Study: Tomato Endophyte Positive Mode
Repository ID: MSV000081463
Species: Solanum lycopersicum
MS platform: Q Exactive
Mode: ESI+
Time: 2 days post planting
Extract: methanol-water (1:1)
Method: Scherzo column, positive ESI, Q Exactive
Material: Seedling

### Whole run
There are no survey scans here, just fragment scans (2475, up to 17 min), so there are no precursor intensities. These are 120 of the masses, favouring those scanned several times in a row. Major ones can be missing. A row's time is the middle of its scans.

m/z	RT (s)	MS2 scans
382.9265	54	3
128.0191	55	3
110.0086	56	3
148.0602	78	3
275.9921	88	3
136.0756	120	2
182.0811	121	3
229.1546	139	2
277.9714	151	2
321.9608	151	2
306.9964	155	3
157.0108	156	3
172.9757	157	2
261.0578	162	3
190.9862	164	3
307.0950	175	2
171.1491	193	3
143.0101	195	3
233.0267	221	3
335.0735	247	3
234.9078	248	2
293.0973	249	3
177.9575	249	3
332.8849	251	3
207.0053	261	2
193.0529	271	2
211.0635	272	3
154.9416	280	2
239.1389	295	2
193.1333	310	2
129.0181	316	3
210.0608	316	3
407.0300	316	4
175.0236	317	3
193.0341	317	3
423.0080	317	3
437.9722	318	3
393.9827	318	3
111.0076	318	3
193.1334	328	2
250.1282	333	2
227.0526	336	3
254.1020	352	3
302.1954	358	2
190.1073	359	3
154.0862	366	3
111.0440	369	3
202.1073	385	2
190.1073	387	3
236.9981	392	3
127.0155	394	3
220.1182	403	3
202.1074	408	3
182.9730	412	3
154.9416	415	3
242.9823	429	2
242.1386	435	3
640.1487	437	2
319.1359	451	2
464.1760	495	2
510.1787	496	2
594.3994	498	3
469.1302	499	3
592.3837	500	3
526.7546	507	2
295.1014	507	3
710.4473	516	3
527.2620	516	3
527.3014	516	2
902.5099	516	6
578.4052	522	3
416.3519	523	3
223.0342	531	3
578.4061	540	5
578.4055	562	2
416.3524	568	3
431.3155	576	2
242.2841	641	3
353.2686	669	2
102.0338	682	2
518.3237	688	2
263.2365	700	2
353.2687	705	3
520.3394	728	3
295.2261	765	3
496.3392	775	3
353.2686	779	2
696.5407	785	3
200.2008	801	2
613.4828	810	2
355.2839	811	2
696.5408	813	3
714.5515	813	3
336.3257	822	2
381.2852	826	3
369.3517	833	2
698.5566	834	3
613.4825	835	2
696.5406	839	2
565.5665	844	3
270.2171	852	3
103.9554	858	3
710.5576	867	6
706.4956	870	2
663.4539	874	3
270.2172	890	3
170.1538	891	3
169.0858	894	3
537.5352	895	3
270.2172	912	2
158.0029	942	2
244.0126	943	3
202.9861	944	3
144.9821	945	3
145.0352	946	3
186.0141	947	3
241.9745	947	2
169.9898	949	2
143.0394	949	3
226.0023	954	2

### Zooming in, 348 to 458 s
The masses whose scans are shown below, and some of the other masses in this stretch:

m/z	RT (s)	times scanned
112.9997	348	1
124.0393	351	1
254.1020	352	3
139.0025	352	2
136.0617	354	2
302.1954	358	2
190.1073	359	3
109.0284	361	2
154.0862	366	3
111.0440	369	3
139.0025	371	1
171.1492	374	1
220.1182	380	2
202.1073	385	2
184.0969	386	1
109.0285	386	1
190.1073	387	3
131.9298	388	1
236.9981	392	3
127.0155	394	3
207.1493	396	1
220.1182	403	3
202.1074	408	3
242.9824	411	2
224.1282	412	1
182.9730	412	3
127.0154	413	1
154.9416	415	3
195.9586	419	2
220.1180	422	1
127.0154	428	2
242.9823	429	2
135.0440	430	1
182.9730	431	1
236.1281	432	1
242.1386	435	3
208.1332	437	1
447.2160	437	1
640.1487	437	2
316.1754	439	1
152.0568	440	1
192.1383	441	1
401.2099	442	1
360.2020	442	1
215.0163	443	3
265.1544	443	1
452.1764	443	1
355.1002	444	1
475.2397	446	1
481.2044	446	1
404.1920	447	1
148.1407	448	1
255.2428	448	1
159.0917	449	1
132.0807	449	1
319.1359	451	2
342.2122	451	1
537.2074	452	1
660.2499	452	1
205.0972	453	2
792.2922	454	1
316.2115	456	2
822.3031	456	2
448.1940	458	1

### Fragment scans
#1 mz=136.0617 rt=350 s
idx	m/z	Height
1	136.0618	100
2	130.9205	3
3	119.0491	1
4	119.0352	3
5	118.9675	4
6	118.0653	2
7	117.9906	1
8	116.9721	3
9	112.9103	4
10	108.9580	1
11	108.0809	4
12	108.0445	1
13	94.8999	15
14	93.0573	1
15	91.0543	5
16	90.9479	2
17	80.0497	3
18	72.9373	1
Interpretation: The ion is C5H6N5+.

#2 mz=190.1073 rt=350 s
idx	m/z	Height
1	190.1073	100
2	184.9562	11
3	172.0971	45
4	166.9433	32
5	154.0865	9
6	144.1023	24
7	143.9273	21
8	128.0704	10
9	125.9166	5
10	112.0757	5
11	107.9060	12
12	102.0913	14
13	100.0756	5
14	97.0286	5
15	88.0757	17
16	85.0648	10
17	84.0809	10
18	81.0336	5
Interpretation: Tentative composition C8H16NO4+.
Peaks: 190.1073 C8H16NO4+ precursor; 172.0971 C8H14NO3+ loss of H2O; 154.0865 C8H12NO2+ loss of 2 H2O; 144.1023 C7H14NO2+ loss of CH2O2; 128.0704 C6H10NO2+ loss of C2H6O2; 112.0757 C6H10NO+ loss of C2H6O3; 102.0913 C5H12NO+ loss of C3H4O3; 100.0756 C5H10NO+ loss of C3H6O3; 97.0286 C5H5O2+; 88.0757 C4H10NO+; 85.0648 C5H9O+; 84.0809 C5H10N+; 81.0336 C5H5O+

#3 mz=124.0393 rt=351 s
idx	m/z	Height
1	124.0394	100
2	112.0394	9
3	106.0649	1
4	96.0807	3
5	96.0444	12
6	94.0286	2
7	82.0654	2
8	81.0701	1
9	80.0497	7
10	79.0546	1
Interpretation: Likely formula C6H5NO2 ([M+H]+, ion C6H6NO2+).
Peaks: 124.0394 C6H6NO2+ precursor; 96.0444 C5H6NO+ loss of CO; 94.0286 C5H4NO+ loss of CH2O; 80.0497 C5H6N+ loss of CO2

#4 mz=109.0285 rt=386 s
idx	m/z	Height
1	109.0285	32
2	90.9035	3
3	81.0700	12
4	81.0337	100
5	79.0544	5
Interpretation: The ion is C6H5O2+.
Structure candidates, most likely first: 0.23 1,4-benzoquinone, O=C1C=CC(=O)C=C1 as [M+H]+; 0.15 1,2-Benzoquinone, O=C1C=CC=CC1=O as [M+H]+; 0.14 5-Hydroxymethyl-2-furancarboxaldehyde, O=Cc1ccc(CO)o1 as [M+H-H2O]+; 0.04 Pyrogallol, Oc1cccc(O)c1O as [M+H-H2O]+; 0.03 Hydroxyquinol, Oc1ccc(O)c(O)c1 as [M+H-H2O]+; 0.41 none of these
Peaks: 109.0285 C6H5O2+ precursor; 81.0337 C5H5O+ loss of CO

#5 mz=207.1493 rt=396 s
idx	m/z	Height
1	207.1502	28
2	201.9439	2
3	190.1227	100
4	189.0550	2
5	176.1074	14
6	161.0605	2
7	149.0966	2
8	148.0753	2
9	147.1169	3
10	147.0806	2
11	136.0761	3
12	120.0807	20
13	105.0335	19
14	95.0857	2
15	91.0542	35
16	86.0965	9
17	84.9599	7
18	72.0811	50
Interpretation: Likely formula C12H18N2O ([M+H]+, ion C12H19N2O+).
Structure candidates for C12H18N2O [M+H]+, most likely first: 0.22 N-(4-aminobutyl)-2-phenylacetamide, NCCCCNC(=O)Cc1ccccc1 (in silico); 0.78 none of these
Peaks: 207.1502 C12H19N2O+ precursor; 190.1227 C12H16NO+ loss of NH3; 176.1074 C11H14NO+ loss of CH5N; 120.0807 C8H10N+ loss of C4H9NO; 105.0335 C7H5O+; 91.0542 C7H7+; 86.0965 C5H12N+; 72.0811 C4H10N+

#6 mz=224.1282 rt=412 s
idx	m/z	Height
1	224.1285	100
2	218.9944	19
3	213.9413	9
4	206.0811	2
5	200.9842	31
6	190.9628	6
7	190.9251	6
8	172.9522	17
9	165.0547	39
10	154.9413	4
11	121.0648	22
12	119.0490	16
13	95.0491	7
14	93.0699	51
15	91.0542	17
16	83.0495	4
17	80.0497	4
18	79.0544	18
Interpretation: The ion is C12H18NO3+.
Peaks: 224.1285 C12H18NO3+ precursor; 165.0547 C9H9O3+ loss of C3H9N; 121.0648 C8H9O+; 119.0490 C8H7O+; 95.0491 C6H7O+; 93.0699 C7H9+; 91.0542 C7H7+; 83.0495 C5H7O+; 80.0497 C5H6N+; 79.0544 C6H7+

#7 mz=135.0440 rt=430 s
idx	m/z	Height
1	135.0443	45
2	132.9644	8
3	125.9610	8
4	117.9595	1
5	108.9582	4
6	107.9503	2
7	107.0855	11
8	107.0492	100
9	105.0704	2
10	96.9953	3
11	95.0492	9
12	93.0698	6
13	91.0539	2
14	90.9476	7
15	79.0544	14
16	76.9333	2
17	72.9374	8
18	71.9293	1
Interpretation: The ion is C8H7O2+.
Structure candidates, most likely first: 0.09 Mandelic acid, O=C(O)C(O)c1ccccc1 as [M+H-H2O]+; 0.05 Phenoxyacetic acid, O=C(O)COc1ccccc1 as [M+H-H2O]+; 0.04 4-hydroxyphenylacetic acid, O=C(O)Cc1ccc(O)cc1 as [M+H-H2O]+; 0.04 2-Coumaranone, O=C1Cc2ccccc2O1 as [M+H]+; 0.03 3-Hydroxyphenylacetic acid, O=C(O)Cc1cccc(O)c1 as [M+H-H2O]+; 0.75 none of these
Peaks: 135.0443 C8H7O2+ precursor; 107.0492 C7H7O+ loss of CO; 79.0544 C6H7+ loss of C2O2

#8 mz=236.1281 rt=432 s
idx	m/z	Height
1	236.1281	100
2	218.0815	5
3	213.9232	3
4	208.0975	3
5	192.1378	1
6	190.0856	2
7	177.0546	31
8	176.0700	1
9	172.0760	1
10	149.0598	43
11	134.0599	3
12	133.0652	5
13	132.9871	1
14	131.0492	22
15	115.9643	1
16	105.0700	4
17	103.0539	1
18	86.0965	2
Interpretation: The ion is C13H18NO3+.
Peaks: 236.1281 C13H18NO3+ precursor; 208.0975 C11H14NO3+ loss of C2H4; 177.0546 C10H9O3+ loss of C3H9N; 149.0598 C9H9O2+ loss of C4H9NO; 134.0599 C8H8NO+; 133.0652 C9H9O+; 131.0492 C9H7O+; 105.0700 C8H9+

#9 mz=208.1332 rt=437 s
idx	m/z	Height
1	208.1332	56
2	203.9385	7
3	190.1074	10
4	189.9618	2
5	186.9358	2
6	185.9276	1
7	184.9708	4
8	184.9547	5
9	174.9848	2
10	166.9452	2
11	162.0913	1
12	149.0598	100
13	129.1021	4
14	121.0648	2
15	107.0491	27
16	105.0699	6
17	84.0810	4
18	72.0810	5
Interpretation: The ion is C12H18NO2+.
Structure candidates, most likely first: 0.10 C[N+](C)(C)Cc1ccc(CC(=O)O)cc1 as [M]+ (in silico); 0.05 Phenylalanine betaine, C[N+](C)(C)C(Cc1ccccc1)C(=O)[O-] as [M]+; 0.85 none of these
Peaks: 208.1332 C12H18NO2+ precursor; 149.0598 C9H9O2+ loss of C3H9N; 107.0491 C7H7O+; 105.0699 C8H9+; 72.0810 C4H10N+

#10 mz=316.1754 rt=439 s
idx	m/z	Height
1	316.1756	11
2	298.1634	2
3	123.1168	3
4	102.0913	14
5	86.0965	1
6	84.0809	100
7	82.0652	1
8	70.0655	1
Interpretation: The ion is C15H26NO6+.
Peaks: 316.1756 C15H26NO6+ precursor; 102.0913 C5H12NO+; 84.0809 C5H10N+

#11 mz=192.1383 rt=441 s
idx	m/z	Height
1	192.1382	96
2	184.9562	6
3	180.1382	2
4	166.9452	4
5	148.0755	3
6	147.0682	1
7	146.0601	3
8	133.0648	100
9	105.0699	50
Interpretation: The ion is C12H18NO+.
Structure candidates for C12H18NO [M]+, most likely first: 0.45 (4-acetylphenyl)methyl-trimethylazanium, CC(=O)c1ccc(C[N+](C)(C)C)cc1; 0.55 none of these
Peaks: 192.1382 C12H18NO+ precursor; 133.0648 C9H9O+ loss of C3H9N; 105.0699 C8H9+ loss of C4H9NO

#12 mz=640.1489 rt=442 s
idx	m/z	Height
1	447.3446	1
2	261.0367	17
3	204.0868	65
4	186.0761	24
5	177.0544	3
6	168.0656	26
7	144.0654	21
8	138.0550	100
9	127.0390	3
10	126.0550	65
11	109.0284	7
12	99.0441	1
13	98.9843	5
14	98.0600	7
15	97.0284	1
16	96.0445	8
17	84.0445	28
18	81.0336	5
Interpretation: The ion is C20H35NO20P+.
Peaks: 261.0367 C6H14O9P+; 204.0868 C8H14NO5+; 186.0761 C8H12NO4+; 168.0656 C8H10NO3+; 144.0654 C6H10NO3+; 138.0550 C7H8NO2+; 126.0550 C6H8NO2+; 109.0284 C6H5O2+; 98.9843 H4O4P+; 98.0600 C5H8NO+; 96.0445 C5H6NO+; 84.0445 C4H6NO+; 81.0336 C5H5O+

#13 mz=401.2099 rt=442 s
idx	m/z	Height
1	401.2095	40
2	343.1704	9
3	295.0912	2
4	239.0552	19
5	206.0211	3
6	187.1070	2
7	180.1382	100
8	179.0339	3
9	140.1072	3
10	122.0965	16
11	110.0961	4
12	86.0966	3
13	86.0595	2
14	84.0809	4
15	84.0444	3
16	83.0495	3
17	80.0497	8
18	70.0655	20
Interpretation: Low-mass fragments fit 122.0965 C8H12N+, 80.0497 C5H6N+, 70.0655 C4H8N+. No confident formula. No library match.

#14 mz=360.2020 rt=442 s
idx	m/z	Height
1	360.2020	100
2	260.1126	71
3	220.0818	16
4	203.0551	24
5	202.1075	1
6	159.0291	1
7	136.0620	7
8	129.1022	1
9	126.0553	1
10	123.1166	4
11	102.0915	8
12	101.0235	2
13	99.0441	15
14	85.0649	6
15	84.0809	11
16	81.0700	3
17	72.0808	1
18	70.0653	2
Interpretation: Tentative composition C17H30NO7+. A better scan would help confirm this.
Structure candidates for C17H29NO7 [M+H]+, most likely first: 0.10 CC1(C)CC(OC(=O)CC(CC(=O)O)C(=O)O)CC(C)(C)N1CCO (in silico); 0.90 none of these
Peaks: 360.2020 C17H30NO7+ precursor; 260.1126 C11H18NO6+; 220.0818 C8H14NO6+; 203.0551 C8H11O6+; 123.1166 C9H15+; 102.0915 C5H12NO+; 99.0441 C5H7O2+; 85.0649 C5H9O+; 84.0809 C5H10N+; 81.0700 C6H9+

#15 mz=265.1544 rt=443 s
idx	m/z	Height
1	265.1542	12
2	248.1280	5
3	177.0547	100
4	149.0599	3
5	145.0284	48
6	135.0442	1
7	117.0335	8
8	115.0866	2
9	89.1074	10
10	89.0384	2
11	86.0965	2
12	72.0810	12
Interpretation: Putatively Feruloylputrescine (C14H20N2O3, [M+H]+): C(=Cc1ccc(O)c(OC)c1)C(=O)NCCCCN.
Peaks: 265.1542 C14H21N2O3+ precursor; 248.1280 C14H18NO3+ loss of NH3; 177.0547 C10H9O3+ feruloyl acylium; 149.0599 C9H9O2+ from *C=Cc1ccc(O)c(OC)c1; 145.0284 C9H5O2+; 135.0442 C8H7O2+; 117.0335 C8H5O+; 115.0866 C5H11N2O+ from *C(=O)NCCCCN; 89.1074 C4H13N2+ from *NCCCCN; 89.0384 C7H5+; 72.0810 C4H10N+ from *CCCCN

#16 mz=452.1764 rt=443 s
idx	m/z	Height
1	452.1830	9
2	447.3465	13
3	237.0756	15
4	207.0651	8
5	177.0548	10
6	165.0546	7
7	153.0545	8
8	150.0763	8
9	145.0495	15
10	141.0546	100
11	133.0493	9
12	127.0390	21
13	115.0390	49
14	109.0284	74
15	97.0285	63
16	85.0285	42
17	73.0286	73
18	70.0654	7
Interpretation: The ion is C18H30NO12+. Likely class: Organooxygen compounds.
Peaks: 237.0756 C12H13O5+; 207.0651 C11H11O4+; 177.0548 C10H9O3+; 165.0546 C9H9O3+; 153.0545 C8H9O3+; 150.0763 C5H12NO4+; 145.0495 C6H9O4+; 141.0546 C7H9O3+; 133.0493 C5H9O4+; 127.0390 C6H7O3+; 115.0390 C5H7O3+; 109.0284 C6H5O2+; 97.0285 C5H5O2+; 85.0285 C4H5O2+; 73.0286 C3H5O2+

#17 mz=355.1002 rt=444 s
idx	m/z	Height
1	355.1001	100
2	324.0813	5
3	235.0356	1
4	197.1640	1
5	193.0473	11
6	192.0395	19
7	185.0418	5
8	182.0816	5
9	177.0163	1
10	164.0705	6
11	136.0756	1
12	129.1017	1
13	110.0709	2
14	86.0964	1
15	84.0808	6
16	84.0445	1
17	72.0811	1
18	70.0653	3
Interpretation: Mass differences fit C6H10O5 to 193.0473. Low-mass fragments fit 136.0756 C8H10NO+, 110.0709 C5H8N3+, 86.0964 C5H12N+, 84.0808 C5H10N+, 70.0653 C4H8N+. Candidate ion formulas, none certain: C12H15N6O7+, score 0.11. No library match.

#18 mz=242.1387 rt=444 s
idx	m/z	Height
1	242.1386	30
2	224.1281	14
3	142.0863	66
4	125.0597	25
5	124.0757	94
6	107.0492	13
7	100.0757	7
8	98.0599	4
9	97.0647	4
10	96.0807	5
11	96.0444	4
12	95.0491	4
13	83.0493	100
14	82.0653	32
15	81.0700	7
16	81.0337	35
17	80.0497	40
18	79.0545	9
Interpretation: The ion is C12H20NO4+. Likely class: Tropane alkaloids.
Peaks: 242.1386 C12H20NO4+ precursor; 224.1281 C12H18NO3+ loss of H2O; 142.0863 C7H12NO2+; 125.0597 C7H9O2+; 124.0757 C7H10NO+; 107.0492 C7H7O+; 100.0757 C5H10NO+; 97.0647 C6H9O+; 96.0807 C6H10N+; 96.0444 C5H6NO+; 95.0491 C6H7O+; 83.0493 C5H7O+; 82.0653 C5H8N+; 81.0700 C6H9+; 81.0337 C5H5O+; 80.0497 C5H6N+; 79.0545 C6H7+

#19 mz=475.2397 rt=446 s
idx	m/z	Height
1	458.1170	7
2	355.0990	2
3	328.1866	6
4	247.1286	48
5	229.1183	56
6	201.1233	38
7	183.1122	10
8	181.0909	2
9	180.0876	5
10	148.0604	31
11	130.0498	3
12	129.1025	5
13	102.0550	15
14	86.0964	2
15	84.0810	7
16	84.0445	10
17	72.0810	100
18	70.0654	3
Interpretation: Likely formula C20H34N4O9 ([M+H]+, ion C20H35N4O9+).
Structure candidates for C20H34N4O9 [M+H]+, most likely first: 0.20 CC(C)C(NC(=O)C(N)CCC(=O)O)C(=O)NC(C(=O)NC(CCC(=O)O)C(=O)O)C(C)C (in silico); 0.80 none of these
Peaks: 328.1866 C15H26N3O5+; 247.1286 C10H19N2O5+; 229.1183 C10H17N2O4+; 201.1233 C9H17N2O3+; 183.1122 C9H15N2O2+; 180.0876 C6H14NO5+; 148.0604 C5H10NO4+; 129.1025 C6H13N2O+; 102.0550 C4H8NO2+; 84.0810 C5H10N+; 84.0445 C4H6NO+; 72.0810 C4H10N+

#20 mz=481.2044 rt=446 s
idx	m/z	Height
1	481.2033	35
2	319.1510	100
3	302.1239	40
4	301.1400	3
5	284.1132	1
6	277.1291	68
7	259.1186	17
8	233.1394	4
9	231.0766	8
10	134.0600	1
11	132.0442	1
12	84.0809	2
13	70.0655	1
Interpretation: Mass differences fit C6H10O5 to 319.1510. Candidate ion formulas, none certain: C19H33N2O12+, score 0.14. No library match.

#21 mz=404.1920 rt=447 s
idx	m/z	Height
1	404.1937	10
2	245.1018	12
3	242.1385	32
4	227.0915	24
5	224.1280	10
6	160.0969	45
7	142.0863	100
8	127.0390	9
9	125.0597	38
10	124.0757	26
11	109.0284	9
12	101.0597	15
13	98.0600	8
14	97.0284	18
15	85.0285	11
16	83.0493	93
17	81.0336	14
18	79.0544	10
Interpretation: Mass differences fit C6H10O5 to 242.1385. Candidate ion formulas, none certain: C18H30NO9+, score 0.74. If C18H30NO9+: fragments: 245.1018 C11H17O6+, 242.1385 C12H20NO4+, 227.0915 C11H15O5+, 224.1280 C12H18NO3+, 160.0969 C7H14NO3+, 142.0863 C7H12NO2+, 127.0390 C6H7O3+, 125.0597 C7H9O2+, 124.0757 C7H10NO+, 109.0284 C6H5O2+, 101.0597 C5H9O2+, 98.0600 C5H8NO+, 97.0284 C5H5O2+, 85.0285 C4H5O2+, 83.0493 C5H7O+, 81.0336 C5H5O+, 79.0544 C6H7+. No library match.

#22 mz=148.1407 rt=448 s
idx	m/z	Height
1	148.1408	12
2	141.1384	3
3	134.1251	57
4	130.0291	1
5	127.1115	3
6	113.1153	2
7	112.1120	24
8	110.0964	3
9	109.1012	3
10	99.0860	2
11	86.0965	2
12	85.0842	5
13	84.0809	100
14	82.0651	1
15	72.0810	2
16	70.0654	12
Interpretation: No confident formula. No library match.

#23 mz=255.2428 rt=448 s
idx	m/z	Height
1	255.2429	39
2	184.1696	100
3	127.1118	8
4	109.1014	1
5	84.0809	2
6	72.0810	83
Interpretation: The ion is C15H31N2O+.
Structure candidates for C15H30N2O [M+H]+, most likely first: 0.15 CCCCCCCC(=O)NCCCN1CCCC1 (in silico); 0.85 none of these
Peaks: 255.2429 C15H31N2O+ precursor; 184.1696 C11H22NO+ loss of C4H9N; 127.1118 C8H15O+; 72.0810 C4H10N+

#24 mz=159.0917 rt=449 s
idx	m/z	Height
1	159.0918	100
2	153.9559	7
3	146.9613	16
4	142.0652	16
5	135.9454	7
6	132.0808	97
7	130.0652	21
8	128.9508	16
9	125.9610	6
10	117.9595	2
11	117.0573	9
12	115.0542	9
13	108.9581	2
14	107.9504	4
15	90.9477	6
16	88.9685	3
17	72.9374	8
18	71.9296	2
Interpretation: The ion is C10H11N2+. A better scan would help confirm this.
Peaks: 159.0918 C10H11N2+ precursor; 142.0652 C10H8N+ loss of NH3; 132.0808 C9H10N+ loss of HCN; 130.0652 C9H8N+ loss of CH3N; 115.0542 C9H7+ loss of CH4N2

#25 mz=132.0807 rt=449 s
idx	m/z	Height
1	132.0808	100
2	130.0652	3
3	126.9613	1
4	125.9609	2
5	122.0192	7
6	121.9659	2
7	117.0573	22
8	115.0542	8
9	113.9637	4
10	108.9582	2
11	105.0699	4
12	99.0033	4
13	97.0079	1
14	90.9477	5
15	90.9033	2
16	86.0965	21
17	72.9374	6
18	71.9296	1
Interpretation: The ion is C9H10N+.

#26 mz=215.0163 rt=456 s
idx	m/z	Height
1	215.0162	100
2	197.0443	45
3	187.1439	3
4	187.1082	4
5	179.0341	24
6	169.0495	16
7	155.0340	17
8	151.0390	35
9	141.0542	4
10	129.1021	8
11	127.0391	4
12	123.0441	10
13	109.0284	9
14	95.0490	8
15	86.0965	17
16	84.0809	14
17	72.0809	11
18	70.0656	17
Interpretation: Likely inorganic or metal-containing ion. A better scan would help confirm this.

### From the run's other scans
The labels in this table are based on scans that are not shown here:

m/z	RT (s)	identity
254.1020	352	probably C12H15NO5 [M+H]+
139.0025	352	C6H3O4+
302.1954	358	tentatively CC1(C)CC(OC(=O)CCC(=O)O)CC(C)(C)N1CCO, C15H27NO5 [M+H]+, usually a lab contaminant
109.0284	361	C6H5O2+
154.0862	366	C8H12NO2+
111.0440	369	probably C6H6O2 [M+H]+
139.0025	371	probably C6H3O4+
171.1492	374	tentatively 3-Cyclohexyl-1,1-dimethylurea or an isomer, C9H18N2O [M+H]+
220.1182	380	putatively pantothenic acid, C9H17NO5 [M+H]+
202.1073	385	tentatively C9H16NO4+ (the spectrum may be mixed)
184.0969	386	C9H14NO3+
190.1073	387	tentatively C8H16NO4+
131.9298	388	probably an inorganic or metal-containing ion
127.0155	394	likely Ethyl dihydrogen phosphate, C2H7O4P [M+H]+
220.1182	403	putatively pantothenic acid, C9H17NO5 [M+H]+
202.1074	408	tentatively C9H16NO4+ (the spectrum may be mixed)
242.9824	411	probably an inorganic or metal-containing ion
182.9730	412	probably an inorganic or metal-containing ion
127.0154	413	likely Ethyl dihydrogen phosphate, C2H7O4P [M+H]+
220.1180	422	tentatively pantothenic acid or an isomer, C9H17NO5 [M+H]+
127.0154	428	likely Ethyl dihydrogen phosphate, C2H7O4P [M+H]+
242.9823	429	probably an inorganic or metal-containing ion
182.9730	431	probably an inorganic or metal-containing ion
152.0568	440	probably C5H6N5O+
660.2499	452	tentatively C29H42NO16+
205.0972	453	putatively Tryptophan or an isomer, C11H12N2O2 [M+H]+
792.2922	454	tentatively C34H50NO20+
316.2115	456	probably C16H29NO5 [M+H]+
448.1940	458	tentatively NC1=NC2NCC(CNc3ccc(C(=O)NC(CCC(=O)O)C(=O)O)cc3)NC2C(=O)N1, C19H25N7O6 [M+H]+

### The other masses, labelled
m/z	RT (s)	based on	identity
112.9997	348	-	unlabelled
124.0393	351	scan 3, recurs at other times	probably C6H5NO2 [M+H]+ (perhaps background, or a peak's tail)
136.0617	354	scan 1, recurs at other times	probably C5H6N5+ (perhaps background, or a peak's tail)
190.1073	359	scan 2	tentatively C8H16NO4+
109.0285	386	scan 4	C6H5O2+
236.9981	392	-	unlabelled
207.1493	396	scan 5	probably C12H18N2O [M+H]+
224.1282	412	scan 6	C12H18NO3+
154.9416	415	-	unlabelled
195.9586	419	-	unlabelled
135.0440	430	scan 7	C8H7O2+
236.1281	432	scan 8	C13H18NO3+
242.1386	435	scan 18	C12H20NO4+
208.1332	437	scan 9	C12H18NO2+
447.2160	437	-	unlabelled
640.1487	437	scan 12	C20H35NO20P+
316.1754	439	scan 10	C15H26NO6+
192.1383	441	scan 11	C12H18NO+
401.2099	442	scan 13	unlabelled
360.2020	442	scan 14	tentatively C17H30NO7+
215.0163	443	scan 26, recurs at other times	probably an inorganic or metal-containing ion (perhaps background, or a peak's tail)
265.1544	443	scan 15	putatively Feruloylputrescine, C14H20N2O3 [M+H]+
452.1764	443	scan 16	C18H30NO12+
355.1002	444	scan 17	unlabelled
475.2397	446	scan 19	probably C20H34N4O9 [M+H]+
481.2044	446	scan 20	unlabelled
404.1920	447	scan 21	unlabelled
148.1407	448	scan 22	unlabelled
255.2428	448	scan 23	C15H31N2O+
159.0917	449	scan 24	probably C10H11N2+
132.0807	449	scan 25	probably C9H10N+
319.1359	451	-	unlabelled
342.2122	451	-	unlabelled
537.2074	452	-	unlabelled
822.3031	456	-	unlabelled